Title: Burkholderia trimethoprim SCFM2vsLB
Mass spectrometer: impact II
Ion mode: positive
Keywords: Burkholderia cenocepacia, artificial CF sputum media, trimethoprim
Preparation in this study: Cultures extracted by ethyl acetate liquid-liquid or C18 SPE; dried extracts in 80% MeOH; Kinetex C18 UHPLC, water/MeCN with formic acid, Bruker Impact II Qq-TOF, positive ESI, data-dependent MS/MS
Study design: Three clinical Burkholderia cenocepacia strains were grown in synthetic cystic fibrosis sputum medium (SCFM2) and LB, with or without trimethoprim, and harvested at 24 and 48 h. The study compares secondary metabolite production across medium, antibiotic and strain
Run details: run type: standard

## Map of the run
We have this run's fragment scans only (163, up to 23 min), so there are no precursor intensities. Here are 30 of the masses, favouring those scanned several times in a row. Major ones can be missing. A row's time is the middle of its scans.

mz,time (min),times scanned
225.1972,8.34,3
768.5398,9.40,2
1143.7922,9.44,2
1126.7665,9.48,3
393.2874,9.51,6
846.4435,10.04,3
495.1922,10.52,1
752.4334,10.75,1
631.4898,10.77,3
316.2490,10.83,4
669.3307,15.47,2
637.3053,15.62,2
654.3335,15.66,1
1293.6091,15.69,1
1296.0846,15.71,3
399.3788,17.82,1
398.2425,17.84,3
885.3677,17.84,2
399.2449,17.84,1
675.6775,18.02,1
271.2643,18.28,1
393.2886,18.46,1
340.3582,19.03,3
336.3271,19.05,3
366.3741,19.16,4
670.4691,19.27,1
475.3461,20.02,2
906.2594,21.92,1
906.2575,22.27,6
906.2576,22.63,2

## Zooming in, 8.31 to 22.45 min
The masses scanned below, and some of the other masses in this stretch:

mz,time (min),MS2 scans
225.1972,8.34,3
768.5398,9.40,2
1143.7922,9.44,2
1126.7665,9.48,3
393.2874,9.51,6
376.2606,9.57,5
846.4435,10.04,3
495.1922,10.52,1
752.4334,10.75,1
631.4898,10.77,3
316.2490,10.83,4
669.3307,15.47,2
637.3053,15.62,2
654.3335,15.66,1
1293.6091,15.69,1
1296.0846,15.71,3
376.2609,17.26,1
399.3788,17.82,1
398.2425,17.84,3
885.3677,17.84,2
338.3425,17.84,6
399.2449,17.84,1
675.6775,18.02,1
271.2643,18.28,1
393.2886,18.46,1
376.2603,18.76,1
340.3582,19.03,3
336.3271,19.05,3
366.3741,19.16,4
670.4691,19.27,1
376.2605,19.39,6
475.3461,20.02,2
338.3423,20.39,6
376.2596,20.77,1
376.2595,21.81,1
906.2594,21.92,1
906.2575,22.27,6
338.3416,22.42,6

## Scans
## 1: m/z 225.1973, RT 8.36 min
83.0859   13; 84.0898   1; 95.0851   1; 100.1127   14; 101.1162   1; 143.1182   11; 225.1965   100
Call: [M+H]+ of C13H24N2O, probably Dicyclohexylurea, O=C(NC1CCCCC1)NC1CCCCC1. Class: Organic carbonic acids and derivatives.
Peaks: 83.0859 C6H11+ loss of C7H14N2O; 95.0851 C7H11+ loss of C6H14N2O; 100.1127 C6H14N+ loss of C7H11NO; 143.1182 C7H15N2O+ loss of C6H10; 225.1965 C13H25N2O+ precursor
Possible structures for C13H24N2O [M+H]+ (probability): Dicyclohexylurea, O=C(NC1CCCCC1)NC1CCCCC1, p=0.75; not listed, p=0.25

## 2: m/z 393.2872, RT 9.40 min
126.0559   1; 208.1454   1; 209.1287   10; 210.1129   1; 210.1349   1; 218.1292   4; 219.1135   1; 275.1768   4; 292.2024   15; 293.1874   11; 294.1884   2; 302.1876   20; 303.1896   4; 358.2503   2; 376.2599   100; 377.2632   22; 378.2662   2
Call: [M+NH4]+ of C21H33N3O3; best candidate, uncertain: CC(C)(C)C(=O)Nc1cc(NC(=O)C(C)(C)C)cc(NC(=O)C(C)(C)C)c1. Class: Benzene and substituted derivatives.
Peaks: 209.1287 C11H17N2O2+ loss of C10H20N2O; 292.2024 C16H26N3O2+ loss of C5H11NO; 293.1874 C16H25N2O3+ loss of C5H12N2; 376.2599 C21H34N3O3+ loss of NH3
Possible structures for C21H33N3O3 [M+NH4]+ (probability): CC(C)(C)C(=O)Nc1cc(NC(=O)C(C)(C)C)cc(NC(=O)C(C)(C)C)c1, p=0.67; N-[3,5-bis(2-methylbutanoylamino)phenyl]-2-methylbutanamide, CCC(C)C(=O)Nc1cc(NC(=O)C(C)CC)cc(NC(=O)C(C)CC)c1, p=0.05; not listed, p=0.28

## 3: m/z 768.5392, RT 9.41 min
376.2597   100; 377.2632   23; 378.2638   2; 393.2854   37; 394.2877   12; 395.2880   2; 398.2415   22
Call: Tentative composition C42H70N7O6+. Another ion of the same compound would help confirm this.

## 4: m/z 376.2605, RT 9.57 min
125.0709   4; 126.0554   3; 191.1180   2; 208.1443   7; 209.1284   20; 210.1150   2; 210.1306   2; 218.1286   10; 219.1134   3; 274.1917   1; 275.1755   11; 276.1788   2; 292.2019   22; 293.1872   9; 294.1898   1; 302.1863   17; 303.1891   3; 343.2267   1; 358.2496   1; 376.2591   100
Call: [M+H]+ of C21H33N3O3, probably CC(C)(C)C(=O)Nc1cc(NC(=O)C(C)(C)C)cc(NC(=O)C(C)(C)C)c1. Class: Benzene and substituted derivatives.
Peaks: 125.0709 C6H9N2O+; 126.0554 C6H8NO2+; 191.1180 C11H15N2O+ loss of C10H19NO2; 208.1443 C11H18N3O+ loss of C10H16O2; 209.1284 C11H17N2O2+ loss of C10H17NO; 218.1286 C12H16N3O+ loss of C9H18O2; 219.1134 C12H15N2O2+ loss of C9H19NO; 274.1917 C16H24N3O+ loss of C5H10O2; 275.1755 C16H23N2O2+ loss of C5H11NO; 292.2019 C16H26N3O2+ loss of C5H8O; 302.1863 C17H24N3O2+ loss of C4H10O; 376.2591 C21H34N3O3+ precursor
Possible structures for C21H33N3O3 [M+H]+ (probability): CC(C)(C)C(=O)Nc1cc(NC(=O)C(C)(C)C)cc(NC(=O)C(C)(C)C)c1, p=0.71; not listed, p=0.29

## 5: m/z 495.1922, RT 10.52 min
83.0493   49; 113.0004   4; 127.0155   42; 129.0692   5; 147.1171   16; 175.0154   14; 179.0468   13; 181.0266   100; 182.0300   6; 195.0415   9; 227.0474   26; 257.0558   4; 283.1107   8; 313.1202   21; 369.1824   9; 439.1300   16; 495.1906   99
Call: Precursor loses C4H8 to 439.1300. Tentative formulas, best first: C21H37O9P2+ 0.16.

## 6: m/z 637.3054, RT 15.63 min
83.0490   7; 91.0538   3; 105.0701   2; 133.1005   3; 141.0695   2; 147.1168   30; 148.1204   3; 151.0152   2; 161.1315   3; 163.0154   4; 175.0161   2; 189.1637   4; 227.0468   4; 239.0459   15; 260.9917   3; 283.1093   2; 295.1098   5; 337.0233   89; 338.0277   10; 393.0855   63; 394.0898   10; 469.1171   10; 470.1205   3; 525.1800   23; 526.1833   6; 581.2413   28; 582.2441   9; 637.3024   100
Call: Tentative composition C33H51O8P2+. Class: Organic phosphoric acids and derivatives.
Peaks: 83.0490 C5H7O+; 147.1168 C11H15+; 163.0154 C5H8O4P+; 189.1637 C14H21+; 393.0855 C15H23O8P2+; 469.1171 C21H27O8P2+ loss of C12H24; 525.1800 C25H35O8P2+ loss of C8H16; 581.2413 C29H43O8P2+ loss of C4H8; 637.3024 C33H51O8P2+ precursor

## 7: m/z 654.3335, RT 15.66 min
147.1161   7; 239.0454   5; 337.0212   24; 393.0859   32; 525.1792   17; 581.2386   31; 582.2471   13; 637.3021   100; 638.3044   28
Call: [M+NH4]+ of C33H50O8P2; best candidate, uncertain: CC(C)(C)c1ccc(OP2(=O)OCC3(CO2)COP(=O)(Oc2ccc(C(C)(C)C)cc2C(C)(C)C)OC3)c(C(C)(C)C)c1. This scan alone may not settle the call.
Peaks: 147.1161 C11H15+; 393.0859 C15H23O8P2+; 525.1792 C25H35O8P2+ loss of C8H19N; 581.2386 C29H43O8P2+ loss of C4H11N; 637.3021 C33H51O8P2+ loss of NH3
Possible structures for C33H50O8P2 [M+NH4]+ (probability): CC(C)(C)c1ccc(OP2(=O)OCC3(CO2)COP(=O)(Oc2ccc(C(C)(C)C)cc2C(C)(C)C)OC3)c(C(C)(C)C)c1, p=0.54; not listed, p=0.46

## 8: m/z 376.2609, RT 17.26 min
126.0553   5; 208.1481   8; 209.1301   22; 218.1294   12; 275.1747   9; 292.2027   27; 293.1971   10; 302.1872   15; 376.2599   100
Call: [M+H]+ of C21H33N3O3; best candidate, uncertain: CC(C)(C)C(=O)Nc1cc(NC(=O)C(C)(C)C)cc(NC(=O)C(C)(C)C)c1. Class: Benzene and substituted derivatives.
Peaks: 126.0553 C6H8NO2+; 209.1301 C11H17N2O2+ loss of C10H17NO; 218.1294 C12H16N3O+ loss of C9H18O2; 275.1747 C16H23N2O2+ loss of C5H11NO; 302.1872 C17H24N3O2+ loss of C4H10O; 376.2599 C21H34N3O3+ precursor
Possible structures for C21H33N3O3 [M+H]+ (probability): CC(C)(C)C(=O)Nc1cc(NC(=O)C(C)(C)C)cc(NC(=O)C(C)(C)C)c1, p=0.68; not listed, p=0.32

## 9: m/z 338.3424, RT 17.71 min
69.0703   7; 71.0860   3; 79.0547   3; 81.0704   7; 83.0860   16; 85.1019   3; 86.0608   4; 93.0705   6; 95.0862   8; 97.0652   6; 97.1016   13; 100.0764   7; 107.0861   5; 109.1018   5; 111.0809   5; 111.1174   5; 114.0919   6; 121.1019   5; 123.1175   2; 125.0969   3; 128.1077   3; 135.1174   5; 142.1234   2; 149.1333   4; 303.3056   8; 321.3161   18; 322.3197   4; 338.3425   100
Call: Ion C22H44NO+, likely [M+H]+ of C22H43NO; structure open. Class: Fatty Acyls.
Peaks: 69.0703 C5H9+; 71.0860 C5H11+; 79.0547 C6H7+; 81.0704 C6H9+; 83.0860 C6H11+; 85.1019 C6H13+; 86.0608 C4H8NO+; 93.0705 C7H9+; 95.0862 C7H11+; 97.0652 C6H9O+; 97.1016 C7H13+; 100.0764 C5H10NO+; 107.0861 C8H11+; 109.1018 C8H13+; 111.0809 C7H11O+; 111.1174 C8H15+; 114.0919 C6H12NO+; 121.1019 C9H13+; 123.1175 C9H15+; 125.0969 C8H13O+; 128.1077 C7H14NO+; 135.1174 C10H15+; 142.1234 C8H16NO+ loss of C14H28; 149.1333 C11H17+; 303.3056 C22H39+ loss of H2O + NH3; 321.3161 C22H41O+ loss of NH3; 338.3425 C22H44NO+ precursor

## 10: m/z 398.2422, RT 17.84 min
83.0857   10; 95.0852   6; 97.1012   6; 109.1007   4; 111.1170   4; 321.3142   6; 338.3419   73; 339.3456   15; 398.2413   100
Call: By mass alone: 111.1170 C8H15+, 97.1012 C7H13+, 83.0857 C6H11+.

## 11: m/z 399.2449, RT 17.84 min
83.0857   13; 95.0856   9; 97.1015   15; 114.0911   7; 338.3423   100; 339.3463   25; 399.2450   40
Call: By mass alone: 97.1015 C7H13+, 83.0857 C6H11+.

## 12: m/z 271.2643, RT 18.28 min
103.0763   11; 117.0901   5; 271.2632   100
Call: Ion C17H35O2+, likely [M+H]+ of C17H34O2; structure open. Class: Fatty Acyls.
Peaks: 103.0763 C5H11O2+ loss of C12H24; 117.0901 C6H13O2+ loss of C11H22; 271.2632 C17H35O2+ precursor
Possible structures for C17H34O2 [M+H]+ (probability): Methyl hexadecanoate, CCCCCCCCCCCCCCCC(=O)OC, p=0.14; Ethyl pentadecanoate, CCCCCCCCCCCCCCC(=O)OCC, p=0.08; undecyl hexanoate, CCCCCCCCCCCOC(=O)CCCCC, p=0.08; not listed, p=0.70

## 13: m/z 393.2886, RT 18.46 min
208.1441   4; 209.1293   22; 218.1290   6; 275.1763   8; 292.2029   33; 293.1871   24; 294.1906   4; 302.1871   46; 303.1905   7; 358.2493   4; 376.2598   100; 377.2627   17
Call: [M+NH4]+ of C21H33N3O3; best candidate, uncertain: CC(C)(C)C(=O)Nc1cc(NC(=O)C(C)(C)C)cc(NC(=O)C(C)(C)C)c1. Class: Benzene and substituted derivatives.
Peaks: 208.1441 C11H18N3O+ loss of C10H19NO2; 209.1293 C11H17N2O2+ loss of C10H20N2O; 218.1290 C12H16N3O+ loss of C9H21NO2; 275.1763 C16H23N2O2+ loss of C5H14N2O; 292.2029 C16H26N3O2+ loss of C5H11NO; 293.1871 C16H25N2O3+ loss of C5H12N2; 376.2598 C21H34N3O3+ loss of NH3
Possible structures for C21H33N3O3 [M+NH4]+ (probability): CC(C)(C)C(=O)Nc1cc(NC(=O)C(C)(C)C)cc(NC(=O)C(C)(C)C)c1, p=0.67; N-[3,5-bis(2-methylbutanoylamino)phenyl]-2-methylbutanamide, CCC(C)C(=O)Nc1cc(NC(=O)C(C)CC)cc(NC(=O)C(C)CC)c1, p=0.05; not listed, p=0.28

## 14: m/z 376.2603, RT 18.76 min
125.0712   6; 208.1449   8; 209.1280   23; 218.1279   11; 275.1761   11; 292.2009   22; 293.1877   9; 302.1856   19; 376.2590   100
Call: [M+H]+ of C21H33N3O3, probably CC(C)(C)C(=O)Nc1cc(NC(=O)C(C)(C)C)cc(NC(=O)C(C)(C)C)c1. Class: Benzene and substituted derivatives.
Peaks: 125.0712 C6H9N2O+; 208.1449 C11H18N3O+ loss of C10H16O2; 209.1280 C11H17N2O2+ loss of C10H17NO; 218.1279 C12H16N3O+ loss of C9H18O2; 275.1761 C16H23N2O2+ loss of C5H11NO; 292.2009 C16H26N3O2+ loss of C5H8O; 302.1856 C17H24N3O2+ loss of C4H10O; 376.2590 C21H34N3O3+ precursor
Possible structures for C21H33N3O3 [M+H]+ (probability): CC(C)(C)C(=O)Nc1cc(NC(=O)C(C)(C)C)cc(NC(=O)C(C)(C)C)c1, p=0.70; not listed, p=0.30

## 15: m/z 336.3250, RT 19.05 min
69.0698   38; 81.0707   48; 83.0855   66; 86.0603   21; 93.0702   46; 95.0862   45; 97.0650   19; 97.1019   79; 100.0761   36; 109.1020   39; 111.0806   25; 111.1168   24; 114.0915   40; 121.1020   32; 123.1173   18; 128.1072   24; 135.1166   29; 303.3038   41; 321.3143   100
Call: Composition C22H42NO+; not identified further.
Peaks: 69.0698 C5H9+; 81.0707 C6H9+; 83.0855 C6H11+; 86.0603 C4H8NO+; 93.0702 C7H9+; 95.0862 C7H11+; 97.0650 C6H9O+; 97.1019 C7H13+; 100.0761 C5H10NO+; 109.1020 C8H13+; 111.0806 C7H11O+; 111.1168 C8H15+; 114.0915 C6H12NO+; 121.1020 C9H13+; 123.1173 C9H15+; 128.1072 C7H14NO+; 135.1166 C10H15+

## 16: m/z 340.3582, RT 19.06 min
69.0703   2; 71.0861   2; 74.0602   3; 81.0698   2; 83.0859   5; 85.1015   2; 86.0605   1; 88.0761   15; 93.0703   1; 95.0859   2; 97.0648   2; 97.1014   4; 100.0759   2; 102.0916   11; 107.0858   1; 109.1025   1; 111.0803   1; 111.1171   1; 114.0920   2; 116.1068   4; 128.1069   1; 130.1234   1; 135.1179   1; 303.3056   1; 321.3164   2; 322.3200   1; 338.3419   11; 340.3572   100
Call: [M+H]+ of C22H45NO; probably Docosanamide, CCCCCCCCCCCCCCCCCCCCCC(N)=O or a near isomer. Class: Fatty Acyls.
Peaks: 69.0703 C5H9+; 71.0861 C5H11+; 74.0602 C3H8NO+; 81.0698 C6H9+; 83.0859 C6H11+; 85.1015 C6H13+; 86.0605 C4H8NO+; 88.0761 C4H10NO+; 93.0703 C7H9+; 95.0859 C7H11+; 97.0648 C6H9O+; 97.1014 C7H13+; 100.0759 C5H10NO+; 102.0916 C5H12NO+; 107.0858 C8H11+; 109.1025 C8H13+; 111.0803 C7H11O+; 111.1171 C8H15+; 114.0920 C6H12NO+; 116.1068 C6H14NO+; 128.1069 C7H14NO+; 130.1234 C7H16NO+; 135.1179 C10H15+; 340.3572 C22H46NO+ precursor

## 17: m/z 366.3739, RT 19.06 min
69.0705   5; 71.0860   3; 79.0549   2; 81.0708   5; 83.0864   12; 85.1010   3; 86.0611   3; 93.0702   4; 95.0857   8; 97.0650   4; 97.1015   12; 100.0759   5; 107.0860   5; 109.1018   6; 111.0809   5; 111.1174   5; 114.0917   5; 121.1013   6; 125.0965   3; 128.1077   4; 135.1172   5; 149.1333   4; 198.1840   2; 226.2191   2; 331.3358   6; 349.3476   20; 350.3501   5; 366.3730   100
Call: Ion C24H48NO+, likely [M+H]+ of C24H47NO; structure open. Class: Fatty Acyls.
Peaks: 69.0705 C5H9+; 71.0860 C5H11+; 79.0549 C6H7+; 81.0708 C6H9+; 83.0864 C6H11+; 85.1010 C6H13+; 86.0611 C4H8NO+; 93.0702 C7H9+; 95.0857 C7H11+; 97.0650 C6H9O+; 97.1015 C7H13+; 100.0759 C5H10NO+; 107.0860 C8H11+; 109.1018 C8H13+; 111.0809 C7H11O+; 111.1174 C8H15+; 114.0917 C6H12NO+; 121.1013 C9H13+; 125.0965 C8H13O+; 128.1077 C7H14NO+; 135.1172 C10H15+; 149.1333 C11H17+; 198.1840 C12H24NO+ loss of C12H24; 331.3358 C24H43+ loss of H2O + NH3; 349.3476 C24H45O+ loss of NH3; 366.3730 C24H48NO+ precursor

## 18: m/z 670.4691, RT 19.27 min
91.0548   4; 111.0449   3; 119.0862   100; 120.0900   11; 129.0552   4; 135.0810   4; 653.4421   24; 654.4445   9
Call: Tentative composition C40H64NO7+.
Peaks: 119.0862 C9H11+; 129.0552 C6H9O3+; 135.0810 C9H11O+; 653.4421 C40H61O7+ loss of NH3

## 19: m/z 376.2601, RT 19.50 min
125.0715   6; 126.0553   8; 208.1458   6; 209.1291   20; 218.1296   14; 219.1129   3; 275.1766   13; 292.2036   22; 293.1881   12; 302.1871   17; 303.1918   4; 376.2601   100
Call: [M+H]+ of C21H33N3O3, probably CC(C)(C)C(=O)Nc1cc(NC(=O)C(C)(C)C)cc(NC(=O)C(C)(C)C)c1. Class: Benzene and substituted derivatives.
Peaks: 125.0715 C6H9N2O+; 126.0553 C6H8NO2+; 209.1291 C11H17N2O2+ loss of C10H17NO; 218.1296 C12H16N3O+ loss of C9H18O2; 219.1129 C12H15N2O2+ loss of C9H19NO; 275.1766 C16H23N2O2+ loss of C5H11NO; 302.1871 C17H24N3O2+ loss of C4H10O; 376.2601 C21H34N3O3+ precursor
Possible structures for C21H33N3O3 [M+H]+ (probability): CC(C)(C)C(=O)Nc1cc(NC(=O)C(C)(C)C)cc(NC(=O)C(C)(C)C)c1, p=0.71; not listed, p=0.29

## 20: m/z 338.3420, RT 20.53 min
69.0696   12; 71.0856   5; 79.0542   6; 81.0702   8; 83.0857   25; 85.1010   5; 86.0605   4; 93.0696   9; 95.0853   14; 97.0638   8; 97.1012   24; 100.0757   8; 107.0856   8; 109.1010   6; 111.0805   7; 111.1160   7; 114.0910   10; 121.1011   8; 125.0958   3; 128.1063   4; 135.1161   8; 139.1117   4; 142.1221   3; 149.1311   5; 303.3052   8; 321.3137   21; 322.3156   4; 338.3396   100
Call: Ion C22H44NO+, likely [M+H]+ of C22H43NO; structure open. Class: Fatty Acyls.
Peaks: 69.0696 C5H9+; 71.0856 C5H11+; 79.0542 C6H7+; 81.0702 C6H9+; 83.0857 C6H11+; 85.1010 C6H13+; 86.0605 C4H8NO+; 93.0696 C7H9+; 95.0853 C7H11+; 97.0638 C6H9O+; 97.1012 C7H13+; 100.0757 C5H10NO+; 107.0856 C8H11+; 109.1010 C8H13+; 111.0805 C7H11O+; 111.1160 C8H15+; 114.0910 C6H12NO+; 121.1011 C9H13+; 125.0958 C8H13O+; 128.1063 C7H14NO+; 135.1161 C10H15+; 139.1117 C9H15O+ loss of C13H29N; 142.1221 C8H16NO+ loss of C14H28; 149.1311 C11H17+; 303.3052 C22H39+ loss of H2O + NH3; 321.3137 C22H41O+ loss of NH3; 338.3396 C22H44NO+ precursor

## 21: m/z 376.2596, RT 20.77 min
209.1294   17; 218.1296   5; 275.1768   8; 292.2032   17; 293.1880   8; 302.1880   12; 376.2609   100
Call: [M+H]+ of C21H33N3O3; best candidate, uncertain: CC(C)(C)C(=O)Nc1cc(NC(=O)C(C)(C)C)cc(NC(=O)C(C)(C)C)c1. Class: Benzene and substituted derivatives.
Peaks: 209.1294 C11H17N2O2+ loss of C10H17NO; 218.1296 C12H16N3O+ loss of C9H18O2; 275.1768 C16H23N2O2+ loss of C5H11NO; 302.1880 C17H24N3O2+ loss of C4H10O; 376.2609 C21H34N3O3+ precursor
Possible structures for C21H33N3O3 [M+H]+ (probability): CC(C)(C)C(=O)Nc1cc(NC(=O)C(C)(C)C)cc(NC(=O)C(C)(C)C)c1, p=0.69; not listed, p=0.31

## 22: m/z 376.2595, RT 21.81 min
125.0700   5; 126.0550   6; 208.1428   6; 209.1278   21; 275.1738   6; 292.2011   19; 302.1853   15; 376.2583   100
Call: [M+H]+ of C21H33N3O3; best candidate, uncertain: CC(C)(C)C(=O)Nc1cc(NC(=O)C(C)(C)C)cc(NC(=O)C(C)(C)C)c1. Class: Benzene and substituted derivatives.
Peaks: 125.0700 C6H9N2O+; 126.0550 C6H8NO2+; 208.1428 C11H18N3O+ loss of C10H16O2; 209.1278 C11H17N2O2+ loss of C10H17NO; 275.1738 C16H23N2O2+ loss of C5H11NO; 292.2011 C16H26N3O2+ loss of C5H8O; 302.1853 C17H24N3O2+ loss of C4H10O; 376.2583 C21H34N3O3+ precursor
Possible structures for C21H33N3O3 [M+H]+ (probability): CC(C)(C)C(=O)Nc1cc(NC(=O)C(C)(C)C)cc(NC(=O)C(C)(C)C)c1, p=0.68; not listed, p=0.32

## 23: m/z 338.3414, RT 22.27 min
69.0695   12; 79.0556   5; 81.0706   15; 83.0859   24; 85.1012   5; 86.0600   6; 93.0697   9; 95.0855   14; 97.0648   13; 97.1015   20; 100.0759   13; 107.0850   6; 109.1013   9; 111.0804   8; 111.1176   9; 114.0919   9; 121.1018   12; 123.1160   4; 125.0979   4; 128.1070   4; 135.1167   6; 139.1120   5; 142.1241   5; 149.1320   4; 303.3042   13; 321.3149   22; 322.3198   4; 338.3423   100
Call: Ion C22H44NO+, likely [M+H]+ of C22H43NO; structure open. Class: Fatty Acyls.
Peaks: 69.0695 C5H9+; 79.0556 C6H7+; 81.0706 C6H9+; 83.0859 C6H11+; 85.1012 C6H13+; 86.0600 C4H8NO+; 93.0697 C7H9+; 95.0855 C7H11+; 97.0648 C6H9O+; 97.1015 C7H13+; 100.0759 C5H10NO+; 107.0850 C8H11+; 109.1013 C8H13+; 111.0804 C7H11O+; 111.1176 C8H15+; 114.0919 C6H12NO+; 121.1018 C9H13+; 123.1160 C9H15+; 125.0979 C8H13O+; 128.1070 C7H14NO+; 135.1167 C10H15+; 139.1120 C9H15O+ loss of C13H29N; 142.1241 C8H16NO+ loss of C14H28; 149.1320 C11H17+; 303.3042 C22H39+ loss of H2O + NH3; 321.3149 C22H41O+ loss of NH3; 338.3423 C22H44NO+ precursor

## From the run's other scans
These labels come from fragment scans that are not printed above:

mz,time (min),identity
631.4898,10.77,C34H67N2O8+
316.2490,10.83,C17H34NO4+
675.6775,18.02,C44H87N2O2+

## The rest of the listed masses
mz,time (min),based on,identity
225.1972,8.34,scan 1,"likely Dicyclohexylurea, C13H24N2O [M+H]+, usually a lab contaminant"
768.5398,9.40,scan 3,tentatively C42H70N7O6+
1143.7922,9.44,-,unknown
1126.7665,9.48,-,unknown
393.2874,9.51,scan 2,"tentatively CC(C)(C)C(=O)Nc1cc(NC(=O)C(C)(C)C)cc(NC(=O)C(C)(C)C)c1, C21H33N3O3 [M+NH4]+, usually a lab contaminant"
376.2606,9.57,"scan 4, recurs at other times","likely CC(C)(C)C(=O)Nc1cc(NC(=O)C(C)(C)C)cc(NC(=O)C(C)(C)C)c1, C21H33N3O3 [M+H]+, usually a lab contaminant (perhaps background, or a peak's tail)"
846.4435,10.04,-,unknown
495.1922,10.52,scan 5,unknown
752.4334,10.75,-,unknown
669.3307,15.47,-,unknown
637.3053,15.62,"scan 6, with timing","probably [M+H]+ of the molecule that gives 654.3335 (C33H50O8P2), usually a lab contaminant"
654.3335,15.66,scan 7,"tentatively CC(C)(C)c1ccc(OP2(=O)OCC3(CO2)COP(=O)(Oc2ccc(C(C)(C)C)cc2C(C)(C)C)OC3)c(C(C)(C)C)c1, C33H50O8P2 [M+NH4]+, usually a lab contaminant"
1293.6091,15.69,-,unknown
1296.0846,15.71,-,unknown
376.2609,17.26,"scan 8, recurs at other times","tentatively CC(C)(C)C(=O)Nc1cc(NC(=O)C(C)(C)C)cc(NC(=O)C(C)(C)C)c1, C21H33N3O3 [M+H]+, usually a lab contaminant (perhaps background, or a peak's tail)"
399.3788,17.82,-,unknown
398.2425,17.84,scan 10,unknown
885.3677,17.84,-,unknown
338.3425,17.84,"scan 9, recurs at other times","probably C22H43NO [M+H]+ (perhaps background, or a peak's tail)"
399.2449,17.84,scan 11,unknown
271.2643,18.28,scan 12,probably C17H34O2 [M+H]+
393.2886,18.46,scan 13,"tentatively CC(C)(C)C(=O)Nc1cc(NC(=O)C(C)(C)C)cc(NC(=O)C(C)(C)C)c1, C21H33N3O3 [M+NH4]+, usually a lab contaminant"
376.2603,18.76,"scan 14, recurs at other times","likely CC(C)(C)C(=O)Nc1cc(NC(=O)C(C)(C)C)cc(NC(=O)C(C)(C)C)c1, C21H33N3O3 [M+H]+, usually a lab contaminant (perhaps background, or a peak's tail)"
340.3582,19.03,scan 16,"likely Docosanamide or an isomer, C22H45NO [M+H]+, usually a lab contaminant"
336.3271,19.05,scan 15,C22H42NO+
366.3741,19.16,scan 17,probably C24H47NO [M+H]+
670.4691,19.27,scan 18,tentatively C40H64NO7+
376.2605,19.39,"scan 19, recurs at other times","likely CC(C)(C)C(=O)Nc1cc(NC(=O)C(C)(C)C)cc(NC(=O)C(C)(C)C)c1, C21H33N3O3 [M+H]+, usually a lab contaminant (perhaps background, or a peak's tail)"
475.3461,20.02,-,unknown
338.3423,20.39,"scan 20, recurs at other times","probably C22H43NO [M+H]+ (perhaps background, or a peak's tail)"
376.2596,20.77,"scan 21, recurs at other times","tentatively CC(C)(C)C(=O)Nc1cc(NC(=O)C(C)(C)C)cc(NC(=O)C(C)(C)C)c1, C21H33N3O3 [M+H]+, usually a lab contaminant (perhaps background, or a peak's tail)"
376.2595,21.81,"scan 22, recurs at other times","tentatively CC(C)(C)C(=O)Nc1cc(NC(=O)C(C)(C)C)cc(NC(=O)C(C)(C)C)c1, C21H33N3O3 [M+H]+, usually a lab contaminant (perhaps background, or a peak's tail)"
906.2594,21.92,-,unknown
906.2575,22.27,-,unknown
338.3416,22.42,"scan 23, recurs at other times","probably C22H43NO [M+H]+ (perhaps background, or a peak's tail)"

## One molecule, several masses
- At 15.66 min, 2 masses probably come from one molecule, tentatively CC(C)(C)c1ccc(OP2(=O)OCC3(CO2)COP(=O)(Oc2ccc(C(C)(C)C)cc2C(C)(C)C)OC3)c(C(C)(C)C)c1 (C33H50O8P2), usually a lab contaminant: 654.3335 [M+NH4]+ and 637.3053 [M+H]+.